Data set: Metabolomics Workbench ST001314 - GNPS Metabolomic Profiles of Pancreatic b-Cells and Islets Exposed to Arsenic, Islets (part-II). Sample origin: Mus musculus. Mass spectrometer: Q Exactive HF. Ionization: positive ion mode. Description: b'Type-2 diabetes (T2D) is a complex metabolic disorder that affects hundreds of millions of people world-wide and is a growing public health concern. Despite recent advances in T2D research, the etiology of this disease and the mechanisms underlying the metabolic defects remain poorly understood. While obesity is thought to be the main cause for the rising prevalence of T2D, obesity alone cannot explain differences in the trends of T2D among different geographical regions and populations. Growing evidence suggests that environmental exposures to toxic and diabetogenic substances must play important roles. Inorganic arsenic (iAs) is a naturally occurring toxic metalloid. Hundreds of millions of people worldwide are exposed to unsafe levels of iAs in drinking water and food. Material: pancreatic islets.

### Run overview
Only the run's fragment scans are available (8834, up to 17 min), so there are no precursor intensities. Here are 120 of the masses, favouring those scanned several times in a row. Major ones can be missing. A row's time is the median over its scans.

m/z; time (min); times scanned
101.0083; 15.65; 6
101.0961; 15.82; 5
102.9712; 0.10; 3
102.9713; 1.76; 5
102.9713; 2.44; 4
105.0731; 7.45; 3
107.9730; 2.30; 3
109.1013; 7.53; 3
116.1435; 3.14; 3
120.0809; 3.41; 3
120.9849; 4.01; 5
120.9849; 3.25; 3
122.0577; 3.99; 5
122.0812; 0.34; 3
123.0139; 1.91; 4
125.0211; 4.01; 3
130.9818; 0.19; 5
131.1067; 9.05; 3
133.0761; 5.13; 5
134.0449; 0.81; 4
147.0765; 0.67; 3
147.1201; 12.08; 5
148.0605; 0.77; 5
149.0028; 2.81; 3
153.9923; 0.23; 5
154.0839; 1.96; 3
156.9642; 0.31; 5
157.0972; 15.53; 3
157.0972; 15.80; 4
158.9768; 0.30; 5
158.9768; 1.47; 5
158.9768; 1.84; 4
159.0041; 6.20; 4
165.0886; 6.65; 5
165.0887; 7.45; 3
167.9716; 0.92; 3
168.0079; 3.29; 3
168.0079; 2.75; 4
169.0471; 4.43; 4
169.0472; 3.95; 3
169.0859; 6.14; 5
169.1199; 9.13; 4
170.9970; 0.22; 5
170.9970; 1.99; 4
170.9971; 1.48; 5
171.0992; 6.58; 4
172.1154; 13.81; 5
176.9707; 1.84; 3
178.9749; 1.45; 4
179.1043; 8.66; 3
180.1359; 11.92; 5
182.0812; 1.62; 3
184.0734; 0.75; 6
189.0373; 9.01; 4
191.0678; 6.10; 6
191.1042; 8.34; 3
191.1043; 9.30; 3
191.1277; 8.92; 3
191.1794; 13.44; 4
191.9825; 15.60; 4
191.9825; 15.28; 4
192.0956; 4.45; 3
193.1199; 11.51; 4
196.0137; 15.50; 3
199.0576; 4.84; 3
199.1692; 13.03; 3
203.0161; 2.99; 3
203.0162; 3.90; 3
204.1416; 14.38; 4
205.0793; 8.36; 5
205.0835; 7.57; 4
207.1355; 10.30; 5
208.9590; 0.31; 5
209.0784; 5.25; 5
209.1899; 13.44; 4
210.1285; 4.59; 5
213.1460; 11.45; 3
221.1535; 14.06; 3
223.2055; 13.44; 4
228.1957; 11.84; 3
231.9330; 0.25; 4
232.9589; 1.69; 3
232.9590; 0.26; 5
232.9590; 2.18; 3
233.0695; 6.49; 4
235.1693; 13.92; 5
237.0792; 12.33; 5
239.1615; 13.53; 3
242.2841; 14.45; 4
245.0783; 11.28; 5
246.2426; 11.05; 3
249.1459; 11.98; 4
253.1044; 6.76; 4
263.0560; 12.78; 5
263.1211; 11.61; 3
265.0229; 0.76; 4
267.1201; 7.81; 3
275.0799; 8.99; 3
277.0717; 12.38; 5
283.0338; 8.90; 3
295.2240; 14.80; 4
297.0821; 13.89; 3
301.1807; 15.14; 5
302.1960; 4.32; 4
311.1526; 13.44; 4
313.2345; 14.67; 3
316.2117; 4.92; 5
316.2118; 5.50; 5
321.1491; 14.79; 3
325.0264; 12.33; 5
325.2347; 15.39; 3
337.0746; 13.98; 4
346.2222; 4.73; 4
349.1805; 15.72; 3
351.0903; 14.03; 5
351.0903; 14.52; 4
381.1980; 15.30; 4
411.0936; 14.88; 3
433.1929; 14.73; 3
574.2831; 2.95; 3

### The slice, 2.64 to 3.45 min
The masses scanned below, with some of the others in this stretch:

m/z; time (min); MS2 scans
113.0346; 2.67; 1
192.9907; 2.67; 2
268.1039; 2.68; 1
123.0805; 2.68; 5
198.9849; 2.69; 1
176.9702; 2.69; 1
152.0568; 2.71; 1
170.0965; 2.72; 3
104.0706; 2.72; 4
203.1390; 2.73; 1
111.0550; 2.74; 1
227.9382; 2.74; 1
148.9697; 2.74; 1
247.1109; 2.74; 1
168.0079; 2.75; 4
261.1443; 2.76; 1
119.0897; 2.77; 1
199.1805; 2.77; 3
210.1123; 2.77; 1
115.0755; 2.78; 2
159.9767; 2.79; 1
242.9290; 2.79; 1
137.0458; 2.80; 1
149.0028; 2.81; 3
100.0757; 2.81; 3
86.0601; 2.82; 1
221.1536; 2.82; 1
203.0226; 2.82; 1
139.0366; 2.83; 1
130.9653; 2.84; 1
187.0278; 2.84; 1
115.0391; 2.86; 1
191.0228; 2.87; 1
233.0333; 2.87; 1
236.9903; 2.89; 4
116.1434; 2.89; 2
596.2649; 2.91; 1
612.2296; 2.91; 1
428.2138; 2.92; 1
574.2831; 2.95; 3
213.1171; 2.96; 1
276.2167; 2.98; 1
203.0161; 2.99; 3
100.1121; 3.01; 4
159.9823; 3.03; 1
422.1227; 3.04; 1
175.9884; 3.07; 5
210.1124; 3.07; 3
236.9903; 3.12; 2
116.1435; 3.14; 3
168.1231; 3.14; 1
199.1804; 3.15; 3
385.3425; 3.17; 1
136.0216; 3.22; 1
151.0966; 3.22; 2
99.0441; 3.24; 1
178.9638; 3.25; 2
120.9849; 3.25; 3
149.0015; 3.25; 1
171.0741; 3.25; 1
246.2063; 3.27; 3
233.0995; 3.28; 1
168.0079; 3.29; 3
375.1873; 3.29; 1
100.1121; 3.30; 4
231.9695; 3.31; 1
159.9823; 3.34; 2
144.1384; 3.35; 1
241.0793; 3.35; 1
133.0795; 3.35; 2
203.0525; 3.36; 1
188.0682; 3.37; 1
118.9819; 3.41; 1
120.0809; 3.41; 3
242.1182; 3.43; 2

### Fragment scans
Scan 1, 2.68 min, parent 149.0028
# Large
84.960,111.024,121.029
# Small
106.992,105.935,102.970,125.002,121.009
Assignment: Reads as calcium adduct ion (CaC5H5N2O+).

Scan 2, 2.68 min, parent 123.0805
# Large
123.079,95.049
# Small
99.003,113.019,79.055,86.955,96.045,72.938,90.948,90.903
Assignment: Mass differences fit C2H4 to 95.049. Ranked ion formulas (unconfirmed): C8H11O+, score 0.42. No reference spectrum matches.

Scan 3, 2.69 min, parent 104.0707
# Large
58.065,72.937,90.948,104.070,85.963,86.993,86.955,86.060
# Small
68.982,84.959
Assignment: [M+H]+ of C4H9NO2; best candidate, uncertain: 2-aminobutyric acid, CCC(N)C(=O)O. Some main peaks are unassigned, so the spectrum may be mixed.

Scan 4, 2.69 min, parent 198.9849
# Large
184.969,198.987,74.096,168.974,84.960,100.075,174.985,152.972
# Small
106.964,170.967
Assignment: Reads as inorganic or metal-containing ion.

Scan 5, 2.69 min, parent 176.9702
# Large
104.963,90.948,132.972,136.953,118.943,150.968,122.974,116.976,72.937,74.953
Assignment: Reads as inorganic or metal-containing ion.

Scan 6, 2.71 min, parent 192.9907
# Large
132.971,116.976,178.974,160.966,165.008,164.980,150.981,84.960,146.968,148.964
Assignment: Reads as inorganic or metal-containing ion.

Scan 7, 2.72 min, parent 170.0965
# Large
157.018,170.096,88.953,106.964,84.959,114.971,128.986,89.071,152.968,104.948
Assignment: Tentative composition C12H12N+. Some main peaks are unassigned, so the spectrum may be mixed.

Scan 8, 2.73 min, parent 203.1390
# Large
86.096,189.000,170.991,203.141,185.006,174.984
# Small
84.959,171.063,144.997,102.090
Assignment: Tentative composition C9H19N2O3+.

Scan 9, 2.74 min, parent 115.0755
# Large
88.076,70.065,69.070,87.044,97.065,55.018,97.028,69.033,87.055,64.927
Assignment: Mass differences fit H2O to 97.065, C2H4 to 87.044, CH2O2 to 69.070, C2H6O to 69.033. No confident formula. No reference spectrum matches.

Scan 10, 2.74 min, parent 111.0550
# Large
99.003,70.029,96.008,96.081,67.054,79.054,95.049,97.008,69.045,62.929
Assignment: Mass differences fit C2H2O to 69.045. No confident formula. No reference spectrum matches.

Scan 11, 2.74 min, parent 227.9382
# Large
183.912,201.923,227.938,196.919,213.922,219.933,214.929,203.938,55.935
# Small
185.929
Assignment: Reads as inorganic or metal-containing ion.

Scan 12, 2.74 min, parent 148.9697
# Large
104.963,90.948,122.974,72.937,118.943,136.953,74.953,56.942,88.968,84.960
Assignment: Reads as inorganic or metal-containing ion.

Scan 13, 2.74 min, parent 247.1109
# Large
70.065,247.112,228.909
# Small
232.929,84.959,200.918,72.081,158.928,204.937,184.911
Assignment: Likely formula C10H18N2O3S ([M+H]+, ion C10H19N2O3S+).
Candidates for C10H18N2O3S [M+H]+, with the chance of each: Prolyl-Methionine, CSCCC(NC(=O)C1CCCN1)C(=O)O 0.21 | none of these 0.79
Fragment ions: 247.112 = C10H19N2O3S+ precursor | 72.081 = C4H10N+ | 70.065 = C4H8N+

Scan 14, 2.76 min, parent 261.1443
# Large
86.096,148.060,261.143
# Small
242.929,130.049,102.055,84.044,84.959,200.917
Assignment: Likely Leu-Glu, CC(C)CC(N)C(=O)NC(CCC(=O)O)C(=O)O or a close isomer (C11H20N2O5, [M+H]+).
Fragment ions: 261.143 = C11H21N2O5+ precursor | 148.060 = C5H10NO4+ | 130.049 = C5H8NO3+ | 86.096 = C5H12N+

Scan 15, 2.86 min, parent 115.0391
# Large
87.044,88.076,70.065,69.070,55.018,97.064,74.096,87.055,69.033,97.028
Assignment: Mass differences fit H2O to 97.028, CO to 87.044, CH2O2 to 69.033, C2H4O2 to 55.018. No confident formula. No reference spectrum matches.

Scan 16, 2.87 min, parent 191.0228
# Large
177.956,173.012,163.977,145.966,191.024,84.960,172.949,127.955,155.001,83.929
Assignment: Reads as inorganic or metal-containing ion.

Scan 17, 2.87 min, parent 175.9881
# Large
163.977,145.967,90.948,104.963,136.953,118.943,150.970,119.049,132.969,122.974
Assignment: Reads as inorganic or metal-containing ion.

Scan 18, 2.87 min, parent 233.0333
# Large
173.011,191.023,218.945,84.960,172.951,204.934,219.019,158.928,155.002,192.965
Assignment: Reads as inorganic or metal-containing ion.

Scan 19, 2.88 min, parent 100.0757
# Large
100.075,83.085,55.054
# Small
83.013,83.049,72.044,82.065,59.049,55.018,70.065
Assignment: The ion is C5H10NO+. Possibly formed in the source.

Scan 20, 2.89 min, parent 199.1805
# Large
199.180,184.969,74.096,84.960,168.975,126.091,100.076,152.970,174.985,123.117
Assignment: Likely formula C11H22N2O ([M+H]+, ion C11H23N2O+).

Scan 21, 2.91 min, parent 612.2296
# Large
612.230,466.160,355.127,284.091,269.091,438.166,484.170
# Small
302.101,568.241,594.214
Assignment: Ranked ion formulas (unconfirmed): C27H39N3O11P+, score 0.10. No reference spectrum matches.

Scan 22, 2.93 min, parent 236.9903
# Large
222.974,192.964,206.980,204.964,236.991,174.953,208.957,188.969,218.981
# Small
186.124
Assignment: Reads as inorganic or metal-containing ion.

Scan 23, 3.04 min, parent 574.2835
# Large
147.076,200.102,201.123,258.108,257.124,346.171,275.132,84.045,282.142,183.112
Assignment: Likely formula C23H39N7O10 ([M+H]+, ion C23H40N7O10+).
Candidates for C23H39N7O10 [M+H]+, with the chance of each: CC(NC(=O)C(NC(=O)C(N)CCC(=O)O)C(C)C)C(=O)NC(CCC(N)=O)C(=O)NC(CCC(N)=O)C(=O)O (in silico) 0.18 | none of these 0.82
Fragment ions: 258.108 = C10H16N3O5+ | 257.124 = C10H17N4O4+ | 201.123 = C9H17N2O3+ | 200.102 = C6H12N6O2+• | 183.112 = C9H15N2O2+ | 147.076 = C5H11N2O3+ | 84.045 = C4H6NO+

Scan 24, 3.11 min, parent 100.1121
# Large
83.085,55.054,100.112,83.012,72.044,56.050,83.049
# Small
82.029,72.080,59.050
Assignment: Likely formula C6H13N ([M+H]+, ion C6H14N+). Class: Organonitrogen compounds.
Candidates for C6H13N [M+H]+, with the chance of each: Cyclohexylamine, NC1CCCCC1 0.40 | none of these 0.60
Fragment ions: 100.112 = C6H14N+ precursor | 83.085 = C6H11+ (NH3 lost) | 72.080 = C4H10N+ (C2H4 lost) | 56.050 = C3H6N+ (C3H8 lost) | 55.054 = C4H7+ (C2H7N lost)

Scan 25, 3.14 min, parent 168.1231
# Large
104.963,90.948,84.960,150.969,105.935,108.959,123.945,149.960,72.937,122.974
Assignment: Reads as inorganic or metal-containing ion.

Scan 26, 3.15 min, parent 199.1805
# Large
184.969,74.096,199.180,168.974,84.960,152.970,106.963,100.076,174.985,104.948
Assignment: Tentative composition C11H23N2O+. Some main peaks are unassigned, so the spectrum may be mixed.

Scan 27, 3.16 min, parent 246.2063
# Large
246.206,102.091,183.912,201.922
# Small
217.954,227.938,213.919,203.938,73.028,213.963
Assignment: Likely formula C13H27NO3 ([M+H]+, ion C13H28NO3+).

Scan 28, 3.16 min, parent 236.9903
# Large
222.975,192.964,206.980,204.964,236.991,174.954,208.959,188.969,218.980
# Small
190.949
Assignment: Reads as inorganic or metal-containing ion.

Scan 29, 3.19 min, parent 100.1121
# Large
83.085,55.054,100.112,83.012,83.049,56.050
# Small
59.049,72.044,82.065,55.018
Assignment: Likely formula C6H13N ([M+H]+, ion C6H14N+). Class: Organonitrogen compounds.
Candidates for C6H13N [M+H]+, with the chance of each: Cyclohexylamine, NC1CCCCC1 0.40 | none of these 0.60
Fragment ions: 100.112 = C6H14N+ precursor | 83.085 = C6H11+ (NH3 lost) | 56.050 = C3H6N+ (C3H8 lost) | 55.054 = C4H7+ (C2H7N lost)

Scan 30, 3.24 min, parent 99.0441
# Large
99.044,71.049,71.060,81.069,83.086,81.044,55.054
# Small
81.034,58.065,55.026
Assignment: Likely formula C5H6O2 ([M+H]+, ion C5H7O2+).
Fragment ions: 99.044 = C5H7O2+ precursor | 81.034 = C5H5O+ (H2O lost) | 71.049 = C4H7O+ (CO lost) | 55.054 = C4H7+ (CO2 lost)

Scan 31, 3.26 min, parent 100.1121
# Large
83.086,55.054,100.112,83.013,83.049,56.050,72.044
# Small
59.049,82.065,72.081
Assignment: Likely formula C6H13N ([M+H]+, ion C6H14N+).
Candidates for C6H13N [M+H]+, with the chance of each: Cyclohexylamine, NC1CCCCC1 0.40 | none of these 0.60
Fragment ions: 100.112 = C6H14N+ precursor | 83.086 = C6H11+ (NH3 lost) | 72.081 = C4H10N+ (C2H4 lost) | 56.050 = C3H6N+ (C3H8 lost) | 55.054 = C4H7+ (C2H7N lost)

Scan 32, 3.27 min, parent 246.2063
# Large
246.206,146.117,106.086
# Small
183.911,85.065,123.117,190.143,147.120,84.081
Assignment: Likely formula C13H27NO3 ([M+H]+, ion C13H28NO3+).
Candidates for C13H27NO3 [M+H]+, with the chance of each: CC(C)(O)CON1C(C)(C)CC(O)CC1(C)C 0.18 | CC1(C)CC(O)CC(C)(C)N1CCOCCO (in silico) 0.11 | CC1(C)CC(O)CC(C)(C)N1C(C)(O)CCO 0.05 | none of these 0.66
Fragment ions: 246.206 = C13H28NO3+ precursor | 146.117 = C7H16NO2+ | 106.086 = C4H12NO2+ | 85.065 = C5H9O+

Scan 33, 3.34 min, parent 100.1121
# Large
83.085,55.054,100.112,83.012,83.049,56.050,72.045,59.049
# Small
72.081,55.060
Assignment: Likely formula C6H13N ([M+H]+, ion C6H14N+).
Candidates for C6H13N [M+H]+, with the chance of each: Cyclohexylamine, NC1CCCCC1 0.40 | none of these 0.60
Fragment ions: 100.112 = C6H14N+ precursor | 83.085 = C6H11+ (NH3 lost) | 72.081 = C4H10N+ (C2H4 lost) | 56.050 = C3H6N+ (C3H8 lost) | 55.054 = C4H7+ (C2H7N lost)

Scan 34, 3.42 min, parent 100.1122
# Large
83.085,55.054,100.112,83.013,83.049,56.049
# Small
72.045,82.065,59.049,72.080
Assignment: Likely formula C6H13N ([M+H]+, ion C6H14N+).
Candidates for C6H13N [M+H]+, with the chance of each: Cyclohexylamine, NC1CCCCC1 0.40 | none of these 0.60
Fragment ions: 100.112 = C6H14N+ precursor | 83.085 = C6H11+ (NH3 lost) | 72.080 = C4H10N+ (C2H4 lost) | 56.049 = C3H6N+ (C3H8 lost) | 55.054 = C4H7+ (C2H7N lost)

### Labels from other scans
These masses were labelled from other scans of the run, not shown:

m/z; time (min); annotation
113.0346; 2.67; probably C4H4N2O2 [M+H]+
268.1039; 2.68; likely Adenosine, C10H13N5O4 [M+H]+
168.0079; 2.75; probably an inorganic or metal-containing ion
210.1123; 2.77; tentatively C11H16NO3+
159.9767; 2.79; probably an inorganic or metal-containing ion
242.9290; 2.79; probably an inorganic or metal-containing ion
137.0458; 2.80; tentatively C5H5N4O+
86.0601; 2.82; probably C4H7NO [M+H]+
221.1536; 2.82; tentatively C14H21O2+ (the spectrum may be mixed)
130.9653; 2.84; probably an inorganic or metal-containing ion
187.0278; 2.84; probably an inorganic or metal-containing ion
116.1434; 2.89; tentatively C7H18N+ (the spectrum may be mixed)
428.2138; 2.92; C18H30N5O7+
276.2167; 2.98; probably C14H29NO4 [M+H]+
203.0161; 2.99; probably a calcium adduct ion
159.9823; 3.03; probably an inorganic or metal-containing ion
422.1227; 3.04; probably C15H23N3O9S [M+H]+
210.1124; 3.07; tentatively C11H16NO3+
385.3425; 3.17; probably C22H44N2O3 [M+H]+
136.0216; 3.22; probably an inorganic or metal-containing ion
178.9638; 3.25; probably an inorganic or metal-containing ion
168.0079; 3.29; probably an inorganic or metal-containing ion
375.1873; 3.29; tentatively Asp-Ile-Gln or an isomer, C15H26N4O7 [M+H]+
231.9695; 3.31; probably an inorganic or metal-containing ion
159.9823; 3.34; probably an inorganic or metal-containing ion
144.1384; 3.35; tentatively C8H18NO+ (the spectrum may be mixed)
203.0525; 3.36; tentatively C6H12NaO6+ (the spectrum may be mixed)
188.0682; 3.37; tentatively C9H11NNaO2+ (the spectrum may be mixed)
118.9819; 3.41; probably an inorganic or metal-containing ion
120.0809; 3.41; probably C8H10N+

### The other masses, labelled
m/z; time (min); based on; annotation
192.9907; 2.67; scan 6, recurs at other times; probably an inorganic or metal-containing ion (perhaps background, or a peak's tail)
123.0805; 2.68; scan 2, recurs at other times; unknown (perhaps background, or a peak's tail)
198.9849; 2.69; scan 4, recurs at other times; probably an inorganic or metal-containing ion (perhaps background, or a peak's tail)
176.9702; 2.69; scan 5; probably an inorganic or metal-containing ion
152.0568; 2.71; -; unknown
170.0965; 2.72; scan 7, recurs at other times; tentatively C12H12N+ (the spectrum may be mixed) (perhaps background, or a peak's tail)
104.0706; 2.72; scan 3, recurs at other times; tentatively 2-aminobutyric acid, C4H9NO2 [M+H]+ (the spectrum may be mixed) (perhaps background, or a peak's tail)
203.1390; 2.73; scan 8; tentatively C9H19N2O3+
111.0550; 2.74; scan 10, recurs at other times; unknown (perhaps background, or a peak's tail)
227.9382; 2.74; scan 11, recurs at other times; probably an inorganic or metal-containing ion (perhaps background, or a peak's tail)
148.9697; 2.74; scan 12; probably an inorganic or metal-containing ion
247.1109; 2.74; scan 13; probably C10H18N2O3S [M+H]+
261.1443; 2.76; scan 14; likely Leu-Glu or an isomer, C11H20N2O5 [M+H]+
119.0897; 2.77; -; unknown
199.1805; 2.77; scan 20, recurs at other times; probably C11H22N2O [M+H]+ (perhaps background, or a peak's tail)
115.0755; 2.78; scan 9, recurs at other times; unknown (perhaps background, or a peak's tail)
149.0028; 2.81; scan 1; probably a calcium adduct ion
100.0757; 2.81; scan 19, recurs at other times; probably C5H10NO+ (perhaps background, or a peak's tail)
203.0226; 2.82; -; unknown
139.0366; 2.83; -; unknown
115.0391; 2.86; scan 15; unknown
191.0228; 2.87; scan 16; probably an inorganic or metal-containing ion
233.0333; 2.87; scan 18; probably an inorganic or metal-containing ion
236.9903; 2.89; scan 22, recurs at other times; probably an inorganic or metal-containing ion (perhaps background, or a peak's tail)
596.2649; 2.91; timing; probably [M+Na]+ of the molecule that gives 574.2831 (C23H39N7O10)
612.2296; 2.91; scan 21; unknown
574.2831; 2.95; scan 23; probably C23H39N7O10 [M+H]+
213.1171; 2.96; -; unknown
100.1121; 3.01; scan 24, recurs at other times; probably C6H13N [M+H]+ (perhaps background, or a peak's tail)
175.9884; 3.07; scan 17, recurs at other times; probably an inorganic or metal-containing ion (perhaps background, or a peak's tail)
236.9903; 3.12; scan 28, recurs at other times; probably an inorganic or metal-containing ion (perhaps background, or a peak's tail)
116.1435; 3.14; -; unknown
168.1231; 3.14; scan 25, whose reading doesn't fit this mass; unknown
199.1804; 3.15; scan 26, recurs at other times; tentatively C11H23N2O+ (the spectrum may be mixed) (perhaps background, or a peak's tail)
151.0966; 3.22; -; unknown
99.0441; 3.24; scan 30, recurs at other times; probably C5H6O2 [M+H]+ (perhaps background, or a peak's tail)
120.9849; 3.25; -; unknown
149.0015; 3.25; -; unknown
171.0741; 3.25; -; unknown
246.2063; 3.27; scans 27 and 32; probably C13H27NO3 [M+H]+
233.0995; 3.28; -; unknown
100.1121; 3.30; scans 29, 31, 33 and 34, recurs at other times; probably C6H13N [M+H]+ (perhaps background, or a peak's tail)
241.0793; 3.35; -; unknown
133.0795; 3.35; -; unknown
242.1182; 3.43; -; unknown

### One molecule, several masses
- At 2.95 min, 2 masses probably come from one molecule, C23H39N7O10: 574.2831 [M+H]+ and 596.2649 [M+Na]+.